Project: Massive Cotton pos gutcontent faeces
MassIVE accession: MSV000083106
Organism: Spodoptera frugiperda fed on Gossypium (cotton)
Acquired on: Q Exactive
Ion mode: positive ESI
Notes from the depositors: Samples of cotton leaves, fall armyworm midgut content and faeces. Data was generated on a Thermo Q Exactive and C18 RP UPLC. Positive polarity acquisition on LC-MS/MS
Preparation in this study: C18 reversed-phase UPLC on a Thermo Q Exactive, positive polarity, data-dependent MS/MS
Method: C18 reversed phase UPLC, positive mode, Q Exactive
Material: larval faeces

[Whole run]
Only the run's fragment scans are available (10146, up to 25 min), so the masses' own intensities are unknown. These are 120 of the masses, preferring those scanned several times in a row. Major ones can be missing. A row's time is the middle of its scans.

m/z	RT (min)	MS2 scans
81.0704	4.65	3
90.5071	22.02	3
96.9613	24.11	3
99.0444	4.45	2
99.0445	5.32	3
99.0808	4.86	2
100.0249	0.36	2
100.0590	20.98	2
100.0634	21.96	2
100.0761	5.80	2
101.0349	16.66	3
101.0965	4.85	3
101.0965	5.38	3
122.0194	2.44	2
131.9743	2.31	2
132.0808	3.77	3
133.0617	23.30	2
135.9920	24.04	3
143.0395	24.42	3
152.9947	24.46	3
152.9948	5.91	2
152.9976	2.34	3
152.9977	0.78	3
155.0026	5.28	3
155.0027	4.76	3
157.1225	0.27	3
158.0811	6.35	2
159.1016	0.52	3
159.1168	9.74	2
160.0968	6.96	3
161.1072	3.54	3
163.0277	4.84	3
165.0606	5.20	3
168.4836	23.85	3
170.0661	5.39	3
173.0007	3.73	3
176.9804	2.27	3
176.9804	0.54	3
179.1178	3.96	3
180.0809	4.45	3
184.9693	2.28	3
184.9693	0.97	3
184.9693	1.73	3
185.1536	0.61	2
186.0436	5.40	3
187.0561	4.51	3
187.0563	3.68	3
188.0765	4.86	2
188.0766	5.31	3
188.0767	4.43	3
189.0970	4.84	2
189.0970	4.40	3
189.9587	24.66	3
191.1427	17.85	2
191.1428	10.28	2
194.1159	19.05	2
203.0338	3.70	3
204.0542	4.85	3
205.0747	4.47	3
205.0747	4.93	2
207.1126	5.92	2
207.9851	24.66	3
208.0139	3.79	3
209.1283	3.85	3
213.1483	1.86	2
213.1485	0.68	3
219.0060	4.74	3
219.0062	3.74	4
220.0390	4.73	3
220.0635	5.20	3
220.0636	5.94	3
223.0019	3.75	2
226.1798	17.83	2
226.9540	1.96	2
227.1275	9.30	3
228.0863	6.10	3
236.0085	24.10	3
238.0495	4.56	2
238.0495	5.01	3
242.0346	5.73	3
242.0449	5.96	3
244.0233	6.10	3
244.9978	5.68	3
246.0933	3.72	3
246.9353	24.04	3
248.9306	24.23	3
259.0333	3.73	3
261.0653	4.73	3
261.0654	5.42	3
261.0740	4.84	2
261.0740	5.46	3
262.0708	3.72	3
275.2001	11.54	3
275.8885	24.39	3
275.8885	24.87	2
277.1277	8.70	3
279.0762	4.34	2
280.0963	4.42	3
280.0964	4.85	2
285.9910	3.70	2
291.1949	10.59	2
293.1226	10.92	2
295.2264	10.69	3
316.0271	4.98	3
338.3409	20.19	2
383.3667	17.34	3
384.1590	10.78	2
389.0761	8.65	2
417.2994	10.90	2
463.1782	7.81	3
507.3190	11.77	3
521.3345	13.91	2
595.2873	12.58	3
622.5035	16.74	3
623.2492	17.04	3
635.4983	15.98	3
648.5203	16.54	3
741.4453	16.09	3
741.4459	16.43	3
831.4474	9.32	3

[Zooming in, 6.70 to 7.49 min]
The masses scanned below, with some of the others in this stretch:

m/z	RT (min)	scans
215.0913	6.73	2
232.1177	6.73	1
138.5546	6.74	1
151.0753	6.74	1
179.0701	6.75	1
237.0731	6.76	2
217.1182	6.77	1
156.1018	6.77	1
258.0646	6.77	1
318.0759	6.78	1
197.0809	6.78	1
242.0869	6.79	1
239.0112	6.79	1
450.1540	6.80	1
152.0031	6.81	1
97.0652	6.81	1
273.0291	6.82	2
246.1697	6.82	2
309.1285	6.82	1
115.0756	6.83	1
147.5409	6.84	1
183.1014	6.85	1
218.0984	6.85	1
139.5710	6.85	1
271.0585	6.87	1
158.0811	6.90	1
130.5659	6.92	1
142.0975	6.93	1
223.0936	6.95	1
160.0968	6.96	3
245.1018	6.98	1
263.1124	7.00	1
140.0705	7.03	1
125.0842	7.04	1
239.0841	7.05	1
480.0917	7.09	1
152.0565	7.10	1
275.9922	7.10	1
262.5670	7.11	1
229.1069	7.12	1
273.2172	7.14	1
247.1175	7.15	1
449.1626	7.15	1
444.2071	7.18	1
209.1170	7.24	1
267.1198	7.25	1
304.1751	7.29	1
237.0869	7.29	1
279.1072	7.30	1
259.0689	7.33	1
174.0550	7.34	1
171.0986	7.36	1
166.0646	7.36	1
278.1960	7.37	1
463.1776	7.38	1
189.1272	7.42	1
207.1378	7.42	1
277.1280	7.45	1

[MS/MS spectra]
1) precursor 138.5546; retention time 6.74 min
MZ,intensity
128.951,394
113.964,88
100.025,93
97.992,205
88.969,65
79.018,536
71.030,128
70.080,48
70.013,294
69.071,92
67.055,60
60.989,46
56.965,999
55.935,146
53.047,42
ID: No formula scored well. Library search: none.

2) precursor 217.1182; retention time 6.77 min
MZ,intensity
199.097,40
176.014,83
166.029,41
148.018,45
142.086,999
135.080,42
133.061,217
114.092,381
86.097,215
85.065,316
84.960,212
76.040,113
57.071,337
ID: C9H17N2O4+; most likely C9H16N2O4 as [M+H]+. No structure assigned. Class: Carboxylic acids and derivatives.
Fragment ions: 142.086 C7H12NO2+ (C2H5NO2 lost); 133.061 C4H9N2O3+ (C5H8O lost); 114.092 C6H12NO+; 86.097 C5H12N+; 85.065 C5H9O+; 76.040 C2H6NO2+; 57.071 C4H9+

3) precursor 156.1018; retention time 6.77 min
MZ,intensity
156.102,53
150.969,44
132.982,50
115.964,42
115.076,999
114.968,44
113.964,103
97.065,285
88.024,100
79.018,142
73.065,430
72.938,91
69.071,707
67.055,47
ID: The ion is C8H14NO2+.
Fragment ions: 156.102 precursor; 115.076 C6H11O2+ (C2H3N lost); 97.065 C6H9O+ (C2H5NO lost); 79.018 C5H3O+; 73.065 C4H9O+ (C4H5NO lost); 69.071 C5H9+ (C3H5NO2 lost); 67.055 C5H7+ (C3H7NO2 lost)

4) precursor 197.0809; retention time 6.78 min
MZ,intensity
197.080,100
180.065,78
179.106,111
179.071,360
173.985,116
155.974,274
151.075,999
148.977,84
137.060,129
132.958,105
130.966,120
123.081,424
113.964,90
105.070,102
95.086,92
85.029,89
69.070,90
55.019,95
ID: The ion is C10H13O4+.
Fragment ions: 197.080 precursor; 179.071 C10H11O3+ (H2O lost); 151.075 C9H11O2+ (CH2O2 lost); 137.060 C8H9O2+ (C2H4O2 lost); 123.081 C8H11O+ (C2H2O3 lost); 105.070 C8H9+ (C2H4O4 lost); 95.086 C7H11+; 85.029 C4H5O2+; 69.070 C5H9+; 55.019 C3H3O+

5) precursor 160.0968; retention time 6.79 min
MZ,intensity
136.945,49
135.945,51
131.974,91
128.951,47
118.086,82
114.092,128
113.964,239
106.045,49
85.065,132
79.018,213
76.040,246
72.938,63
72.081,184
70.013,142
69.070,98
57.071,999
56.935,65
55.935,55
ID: C7H14NO3+; most likely C7H13NO3 as [M+H]+. No structure assigned. Class: Carboxylic acids and derivatives.
Fragment ions: 118.086 C5H12NO2+ (C2H2O lost); 114.092 C6H12NO+ (CH2O2 lost); 85.065 C5H9O+ (C2H5NO2 lost); 79.018 C5H3O+; 76.040 C2H6NO2+ (C5H8O lost); 72.081 C4H10N+ (C3H4O3 lost); 69.070 C5H9+ (C2H5NO3 lost); 57.071 C4H9+
Chance of each structure for C7H13NO3 [M+H]+: 0.29 Gly-C5:0, CCCCC(=O)NCC(=O)O; 0.15 Isovalerylglycine, CC(C)CC(=O)NCC(=O)O; 0.05 2-methylbutyrylglycine, CCC(C)C(=O)NCC(=O)O; 0.51 other

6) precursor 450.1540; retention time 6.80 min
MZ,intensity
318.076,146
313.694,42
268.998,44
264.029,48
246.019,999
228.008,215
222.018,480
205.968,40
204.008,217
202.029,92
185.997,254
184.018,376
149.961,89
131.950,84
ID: Formula candidates: C17H28N3O9S+ 0.26. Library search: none.

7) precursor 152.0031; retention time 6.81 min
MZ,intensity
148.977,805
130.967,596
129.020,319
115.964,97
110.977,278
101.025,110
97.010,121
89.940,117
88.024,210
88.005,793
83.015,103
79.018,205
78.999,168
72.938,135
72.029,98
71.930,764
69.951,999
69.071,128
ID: Small ions: 79.018 C5H3O+. No formula scored well. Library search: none.

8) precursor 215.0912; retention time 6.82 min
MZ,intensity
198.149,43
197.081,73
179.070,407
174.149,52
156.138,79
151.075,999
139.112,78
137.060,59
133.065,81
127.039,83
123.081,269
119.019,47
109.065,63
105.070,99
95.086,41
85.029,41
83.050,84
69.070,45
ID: C10H15O5+; most likely C10H14O5 as [M+H]+. No structure assigned.
Fragment ions: 197.081 C10H13O4+ (H2O lost); 179.070 C10H11O3+ (2 H2O lost); 151.075 C9H11O2+ (CH2O2 + H2O lost); 137.060 C8H9O2+ (C2H6O3 lost); 133.065 C9H9O+; 127.039 C6H7O3+ (C4H8O2 lost); 123.081 C8H11O+ (C2H4O4 lost); 109.065 C7H9O+; 105.070 C8H9+; 95.086 C7H11+; 85.029 C4H5O2+; 83.050 C5H7O+; 69.070 C5H9+

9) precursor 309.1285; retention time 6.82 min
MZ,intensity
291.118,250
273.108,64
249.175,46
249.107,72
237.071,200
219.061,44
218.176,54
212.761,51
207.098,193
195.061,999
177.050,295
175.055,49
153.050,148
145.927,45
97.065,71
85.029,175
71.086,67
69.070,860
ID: Small ions: 97.065 C6H9O+, 85.029 C4H5O2+, 71.086 C5H11+, 69.070 C5H9+. No formula scored well. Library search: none.

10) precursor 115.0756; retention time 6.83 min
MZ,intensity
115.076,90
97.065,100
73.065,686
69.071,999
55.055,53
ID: The ion is C6H11O2+. Class: Lactones.
Fragment ions: 115.076 precursor; 97.065 C6H9O+ (H2O lost); 73.065 C4H9O+ (C2H2O lost); 69.071 C5H9+ (CH2O2 lost); 55.055 C4H7+ (C2H4O2 lost)

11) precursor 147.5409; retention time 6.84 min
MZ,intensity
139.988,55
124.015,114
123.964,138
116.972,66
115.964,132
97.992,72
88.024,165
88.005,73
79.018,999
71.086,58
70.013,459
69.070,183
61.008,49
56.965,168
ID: No formula scored well. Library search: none.

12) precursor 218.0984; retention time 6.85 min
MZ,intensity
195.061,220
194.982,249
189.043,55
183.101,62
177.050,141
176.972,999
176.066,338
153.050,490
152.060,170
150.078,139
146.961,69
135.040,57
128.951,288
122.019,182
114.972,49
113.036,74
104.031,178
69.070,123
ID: Small ions: 150.078 C6H8N5+. No formula scored well. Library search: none.

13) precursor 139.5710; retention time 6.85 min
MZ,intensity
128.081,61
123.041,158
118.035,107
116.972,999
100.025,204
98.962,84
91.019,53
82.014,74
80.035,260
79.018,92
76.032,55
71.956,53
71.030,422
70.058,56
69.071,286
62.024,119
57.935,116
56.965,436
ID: No formula scored well. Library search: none.

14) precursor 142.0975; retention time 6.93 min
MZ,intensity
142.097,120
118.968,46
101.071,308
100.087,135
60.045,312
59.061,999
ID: The ion is C6H12N3O+. Class: Carboxylic acids and derivatives.
Fragment ions: 142.097 precursor; 101.071 C4H9N2O+ (C2H3N lost); 100.087 C4H10N3+ (C2H2O lost); 60.045 C2H6NO+ (C4H6N2 lost); 59.061 C2H7N2+ (C4H5NO lost)

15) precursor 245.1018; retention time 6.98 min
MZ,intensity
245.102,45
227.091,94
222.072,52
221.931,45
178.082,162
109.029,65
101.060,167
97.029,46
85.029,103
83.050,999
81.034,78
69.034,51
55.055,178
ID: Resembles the [M+H]+ spectrum of 2-methyl-3-[(2S,3R,4S,5S,6R)-3,4,5-trihydroxy-6-(hydroxymethyl)oxan-2-yl]oxypyran-4-one (Cc1occc(=O)c1OC1OC(CO)C(O)C(O)C1O, m/z 289.0918); the precursor differs by -CO2. (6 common, 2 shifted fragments) Formula C11H16O6, [M+H]+. The link is tentative.
Fragment ions: 245.102 precursor; 109.029 C6H5O2+; 101.060 C5H9O2+; 97.029 C5H5O2+; 85.029 C4H5O2+; 83.050 C5H7O+; 81.034 C5H5O+; 69.034 C4H5O+

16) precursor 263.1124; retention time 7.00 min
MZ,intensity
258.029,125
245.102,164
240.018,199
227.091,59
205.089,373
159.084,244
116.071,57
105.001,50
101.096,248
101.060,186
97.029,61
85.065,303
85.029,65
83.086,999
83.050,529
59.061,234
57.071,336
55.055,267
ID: C11H19O7+; most likely C11H18O7 as [M+H]+. No structure assigned.
Fragment ions: 245.102 C11H17O6+ (H2O lost); 101.096 C6H13O+; 101.060 C5H9O2+; 97.029 C5H5O2+; 85.065 C5H9O+; 85.029 C4H5O2+; 83.086 C6H11+; 83.050 C5H7O+; 57.071 C4H9+; 55.055 C4H7+

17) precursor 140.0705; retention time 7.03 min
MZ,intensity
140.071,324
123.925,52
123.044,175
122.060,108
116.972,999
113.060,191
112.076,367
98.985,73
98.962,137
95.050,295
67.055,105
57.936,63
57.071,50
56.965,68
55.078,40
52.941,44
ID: Best ion formula, uncertain: C7H10NO2+.
Fragment ions: 140.071 precursor; 123.044 C7H7O2+ (NH3 lost); 122.060 C7H8NO+ (H2O lost); 113.060 C6H9O2+ (HCN lost); 112.076 C6H10NO+ (CO lost); 95.050 C6H7O+ (CH3NO lost); 67.055 C5H7+ (C2H3NO2 lost); 57.071 C4H9+ (C3HNO2 lost)

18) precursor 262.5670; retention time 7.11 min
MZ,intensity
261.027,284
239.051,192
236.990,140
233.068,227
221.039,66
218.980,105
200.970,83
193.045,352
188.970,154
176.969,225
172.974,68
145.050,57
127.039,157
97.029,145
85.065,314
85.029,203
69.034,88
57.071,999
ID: Small ions: 57.071 C4H9+. No formula scored well. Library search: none.

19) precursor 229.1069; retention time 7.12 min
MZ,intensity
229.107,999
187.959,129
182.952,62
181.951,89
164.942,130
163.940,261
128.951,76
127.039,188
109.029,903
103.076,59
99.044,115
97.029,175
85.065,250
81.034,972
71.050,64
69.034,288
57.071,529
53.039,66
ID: The ion is C11H17O5+.
Fragment ions: 229.107 precursor; 127.039 C6H7O3+; 109.029 C6H5O2+; 103.076 C5H11O2+; 99.044 C5H7O2+; 97.029 C5H5O2+; 85.065 C5H9O+; 81.034 C5H5O+; 71.050 C4H7O+; 69.034 C4H5O+; 57.071 C4H9+; 53.039 C4H5+
Chance of each structure for C11H20O7 [M+H-2H2O]+: 0.08 CC(C)CC(=O)OC1C(O)C(O)C(O)C(O)C1O (in silico); 0.03 CCC(C)C(=O)OC1C(O)C(O)C(O)C(O)C1O (in silico); 0.89 other

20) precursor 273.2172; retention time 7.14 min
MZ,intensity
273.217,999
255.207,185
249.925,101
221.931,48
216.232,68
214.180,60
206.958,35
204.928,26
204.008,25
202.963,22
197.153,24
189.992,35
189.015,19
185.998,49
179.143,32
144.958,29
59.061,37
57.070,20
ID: Neutral losses: H2O to 255.207. Small ions: 59.061 C2H7N2+, 57.070 C4H9+. No formula scored well. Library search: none.

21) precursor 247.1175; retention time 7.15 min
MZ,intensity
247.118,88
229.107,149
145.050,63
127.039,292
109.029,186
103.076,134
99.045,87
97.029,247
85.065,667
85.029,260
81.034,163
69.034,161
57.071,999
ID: The ion is C11H19O6+.
Fragment ions: 247.118 precursor; 229.107 C11H17O5+ (H2O lost); 145.050 C6H9O4+; 127.039 C6H7O3+; 109.029 C6H5O2+; 103.076 C5H11O2+; 99.045 C5H7O2+; 97.029 C5H5O2+; 85.065 C5H9O+; 85.029 C4H5O2+; 81.034 C5H5O+; 69.034 C4H5O+; 57.071 C4H9+

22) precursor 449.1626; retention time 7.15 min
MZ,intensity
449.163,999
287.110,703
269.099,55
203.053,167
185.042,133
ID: C17H30NaO12+; most likely C17H30O12 as [M+Na]+. No structure assigned.
Fragment ions: 449.163 precursor; 287.110 C11H20NaO7+; 269.099 C11H18NaO6+; 203.053 C6H12NaO6+; 185.042 C6H10NaO5+
Chance of each structure for C17H30O12 [M+Na]+: 0.04 CC(C)CC(=O)OC1C(CO)OC(OC2(CO)OC(CO)C(O)C2O)C(O)C1O; 0.03 CC(C)CC(=O)OC1C(OC2(CO)OC(CO)C(O)C2O)OC(CO)C(O)C1O; 0.03 beta-Fructofuranosyl 4-O-(2-methylbutanoyl)-glucopyranoside, CCC(C)C(=O)OC1C(CO)OC(OC2(CO)OC(CO)C(O)C2O)C(O)C1O; 0.90 other

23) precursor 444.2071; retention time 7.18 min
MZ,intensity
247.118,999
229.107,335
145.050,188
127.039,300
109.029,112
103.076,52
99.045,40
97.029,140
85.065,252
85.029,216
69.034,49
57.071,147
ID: Appears at about the same time as scan 22, and the two masses fit one molecule, C17H30O12, as [M+Na]+ there and [M+NH4]+ here. [M+NH4]+ of C17H30O12; a weak lead is CCC(C)C(=O)OC1C(O)C(CO)OC(OC2OC(CO)C(O)C(O)C2O)C1O or something close to it.
Fragment ions: 247.118 C11H19O6+; 229.107 C11H17O5+; 145.050 C6H9O4+; 127.039 C6H7O3+; 109.029 C6H5O2+; 103.076 C5H11O2+; 99.045 C5H7O2+; 97.029 C5H5O2+; 85.065 C5H9O+; 85.029 C4H5O2+; 69.034 C4H5O+; 57.071 C4H9+

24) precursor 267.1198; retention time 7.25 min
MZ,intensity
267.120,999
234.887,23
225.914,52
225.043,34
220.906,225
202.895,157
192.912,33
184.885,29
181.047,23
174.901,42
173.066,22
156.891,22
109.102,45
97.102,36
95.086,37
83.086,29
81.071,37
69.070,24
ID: Best ion formula, uncertain: C12H20NaO5+. Another ion of the same compound would help confirm this.

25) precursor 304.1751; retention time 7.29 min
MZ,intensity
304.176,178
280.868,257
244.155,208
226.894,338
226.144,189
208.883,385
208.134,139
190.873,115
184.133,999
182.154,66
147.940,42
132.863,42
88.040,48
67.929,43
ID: Best ion formula, uncertain: C14H26NO6+.
Fragment ions: 304.176 precursor; 244.155 C12H22NO4+ (C2H4O2 lost); 226.144 C12H20NO3+ (C2H6O3 lost); 208.134 C12H18NO2+; 184.133 C10H18NO2+; 182.154 C11H20NO+; 88.040 C3H6NO2+
Chance of each structure for C14H25NO6 [M+H]+: 0.34 CC(C)CC1CC(=O)N(CC2(O)OCC(O)C(O)C2O)C1; 0.07 CC(C)CC1CCN(CC2(O)OCC(O)C(O)C2O)C1=O; 0.07 CCCCC1CCN(CC2(O)OCC(O)C(O)C2O)C1=O; 0.52 other

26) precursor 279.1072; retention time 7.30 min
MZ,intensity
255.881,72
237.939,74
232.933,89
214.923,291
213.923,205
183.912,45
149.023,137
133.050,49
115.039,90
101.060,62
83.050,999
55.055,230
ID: C11H19O8+; most likely C11H18O8 as [M+H]+. No structure assigned.
Fragment ions: 149.023 C8H5O3+; 133.050 C5H9O4+; 115.039 C5H7O3+; 101.060 C5H9O2+; 83.050 C5H7O+; 55.055 C4H7+
Chance of each structure for C11H18O8 [M+H]+: 0.21 CC=C(C)C(=O)OC(=O)C(O)C(O)C(O)C(O)CO; 0.79 other

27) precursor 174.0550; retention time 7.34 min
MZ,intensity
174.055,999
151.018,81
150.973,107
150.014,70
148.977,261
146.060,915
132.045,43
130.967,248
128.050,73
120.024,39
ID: The ion is C10H8NO2+.
Fragment ions: 174.055 precursor; 146.060 C9H8NO+ (CO lost); 132.045 C8H6NO+ (C2H2O lost); 128.050 C9H6N+ (CH2O2 lost)

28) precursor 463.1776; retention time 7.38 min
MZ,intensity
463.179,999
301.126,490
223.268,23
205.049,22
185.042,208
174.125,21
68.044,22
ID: Best ion formula, uncertain: C18H32NaO12+.
Fragment ions: 463.179 precursor; 301.126 C12H22NaO7+; 185.042 C6H10NaO5+
Chance of each structure for C18H32O12 [M+Na]+: 0.18 CCCCCC(=O)OCC1OC(OC2OC(CO)C(O)C(O)C2O)C(O)C(O)C1O; 0.05 CC(C)(C)C(=O)COC1C(OC2(CO)OC(CO)C(O)C2O)OC(CO)C(O)C1O; 0.04 CC(C)CCC(=O)OC1C(OC2(CO)OC(CO)C(O)C2O)OC(CO)C(O)C1O; 0.73 other

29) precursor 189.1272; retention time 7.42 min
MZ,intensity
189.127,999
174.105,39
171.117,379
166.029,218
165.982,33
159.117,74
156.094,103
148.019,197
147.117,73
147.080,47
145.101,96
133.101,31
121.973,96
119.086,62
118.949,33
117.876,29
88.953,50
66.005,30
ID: The ion is C13H17O+.
Fragment ions: 189.127 precursor; 174.105 C12H14O+•; 171.117 C13H15+ (H2O lost); 159.117 C12H15+ (CH2O lost); 156.094 C12H12+•; 147.117 C11H15+ (C2H2O lost); 147.080 C10H11O+ (C3H6 lost); 145.101 C11H13+ (C2H4O lost); 133.101 C10H13+ (C3H4O lost); 119.086 C9H11+ (C4H6O lost)

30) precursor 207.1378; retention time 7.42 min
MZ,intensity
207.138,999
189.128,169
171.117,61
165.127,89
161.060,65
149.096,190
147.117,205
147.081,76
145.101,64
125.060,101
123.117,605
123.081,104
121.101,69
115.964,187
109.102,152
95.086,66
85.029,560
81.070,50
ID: The ion is C13H19O2+.
Fragment ions: 207.138 precursor; 189.128 C13H17O+ (H2O lost); 171.117 C13H15+ (2 H2O lost); 165.127 C11H17O+ (C2H2O lost); 149.096 C10H13O+ (C3H6O lost); 147.117 C11H15+ (C2H4O2 lost); 147.081 C10H11O+ (C3H8O lost); 145.101 C11H13+ (C2H6O2 lost); 125.060 C7H9O2+ (C6H10 lost); 123.117 C9H15+ (C4H4O2 lost); 123.081 C8H11O+ (C5H8O lost); 121.101 C9H13+ (C4H6O2 lost); 109.102 C8H13+ (C5H6O2 lost); 95.086 C7H11+; 85.029 C4H5O2+; 81.070 C6H9+

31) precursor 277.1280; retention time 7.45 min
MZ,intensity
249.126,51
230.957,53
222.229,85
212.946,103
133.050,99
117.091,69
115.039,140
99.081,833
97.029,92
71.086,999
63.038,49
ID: The ion is C12H21O7+.
Fragment ions: 133.050 C5H9O4+; 117.091 C6H13O2+; 115.039 C5H7O3+; 99.081 C6H11O+; 97.029 C5H5O2+; 71.086 C5H11+

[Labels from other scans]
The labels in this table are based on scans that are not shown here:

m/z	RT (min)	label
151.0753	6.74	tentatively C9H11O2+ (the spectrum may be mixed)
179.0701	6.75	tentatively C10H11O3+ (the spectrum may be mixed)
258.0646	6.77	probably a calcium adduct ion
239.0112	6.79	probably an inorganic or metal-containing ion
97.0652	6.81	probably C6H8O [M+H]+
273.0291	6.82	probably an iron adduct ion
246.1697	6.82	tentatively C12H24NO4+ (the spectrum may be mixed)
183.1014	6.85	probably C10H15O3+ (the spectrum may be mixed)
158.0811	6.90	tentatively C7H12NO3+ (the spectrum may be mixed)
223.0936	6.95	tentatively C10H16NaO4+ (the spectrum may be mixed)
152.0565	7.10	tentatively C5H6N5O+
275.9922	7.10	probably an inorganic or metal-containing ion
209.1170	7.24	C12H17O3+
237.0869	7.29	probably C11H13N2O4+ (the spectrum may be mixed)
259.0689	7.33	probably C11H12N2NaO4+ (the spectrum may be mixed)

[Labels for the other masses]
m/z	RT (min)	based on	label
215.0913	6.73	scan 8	probably C10H14O5 [M+H]+
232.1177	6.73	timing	probably [M+NH4]+ of the molecule that gives 215.0913 (C10H14O5)
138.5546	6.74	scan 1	unlabelled
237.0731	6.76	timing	probably [M+Na]+ of the molecule that gives 215.0913 (C10H14O5)
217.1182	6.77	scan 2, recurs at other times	probably C9H16N2O4 [M+H]+ (perhaps background, or a peak's tail)
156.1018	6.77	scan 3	C8H14NO2+
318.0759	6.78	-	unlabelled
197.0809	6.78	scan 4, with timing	probably [M+H-H2O]+ of the molecule that gives 215.0913 (C10H14O5)
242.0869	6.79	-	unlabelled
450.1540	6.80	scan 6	unlabelled
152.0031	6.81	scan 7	unlabelled
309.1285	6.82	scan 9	unlabelled
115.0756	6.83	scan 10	C6H11O2+
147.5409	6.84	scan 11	unlabelled
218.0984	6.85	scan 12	unlabelled
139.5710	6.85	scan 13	unlabelled
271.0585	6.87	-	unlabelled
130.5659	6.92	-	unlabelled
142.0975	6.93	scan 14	C6H12N3O+
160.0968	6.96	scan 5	probably C7H13NO3 [M+H]+
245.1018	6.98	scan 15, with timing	probably [M+H-H2O]+ of the molecule that gives 263.1124 (C11H18O7)
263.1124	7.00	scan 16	probably C11H18O7 [M+H]+
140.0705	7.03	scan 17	tentatively C7H10NO2+
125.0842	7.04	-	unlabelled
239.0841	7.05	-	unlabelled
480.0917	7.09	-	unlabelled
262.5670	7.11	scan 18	unlabelled
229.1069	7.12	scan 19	C11H17O5+
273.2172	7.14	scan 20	unlabelled
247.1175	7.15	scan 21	C11H19O6+
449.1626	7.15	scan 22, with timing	probably [M+Na]+ of the molecule that gives 444.2071 (C17H30O12)
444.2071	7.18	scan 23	tentatively CCC(C)C(=O)OC1C(O)C(CO)OC(OC2OC(CO)C(O)C(O)C2O)C1O or an isomer, C17H30O12 [M+NH4]+
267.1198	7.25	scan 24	tentatively C12H20NaO5+
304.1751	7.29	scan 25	tentatively C14H26NO6+
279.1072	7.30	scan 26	probably C11H18O8 [M+H]+
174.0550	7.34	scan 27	C10H8NO2+
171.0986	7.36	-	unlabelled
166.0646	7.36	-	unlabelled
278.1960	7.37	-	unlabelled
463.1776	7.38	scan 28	tentatively C18H32NaO12+
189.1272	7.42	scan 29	C13H17O+
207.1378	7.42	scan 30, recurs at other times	C13H19O2+ (perhaps background, or a peak's tail)
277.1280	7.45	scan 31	C12H21O7+

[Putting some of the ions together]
- At 6.73 min, 4 masses probably come from one molecule, C10H14O5: 215.0913 [M+H]+, 237.0731 [M+Na]+, 232.1177 [M+NH4]+ and 197.0809 [M+H-H2O]+.
- At 7.00 min, 2 masses probably come from one molecule, C11H18O7: 263.1124 [M+H]+ and 245.1018 [M+H-H2O]+.
- At 7.18 min, 2 masses probably come from one molecule, tentatively CCC(C)C(=O)OC1C(O)C(CO)OC(OC2OC(CO)C(O)C(O)C2O)C1O or an isomer (C17H30O12): 444.2071 [M+NH4]+ and 449.1626 [M+Na]+.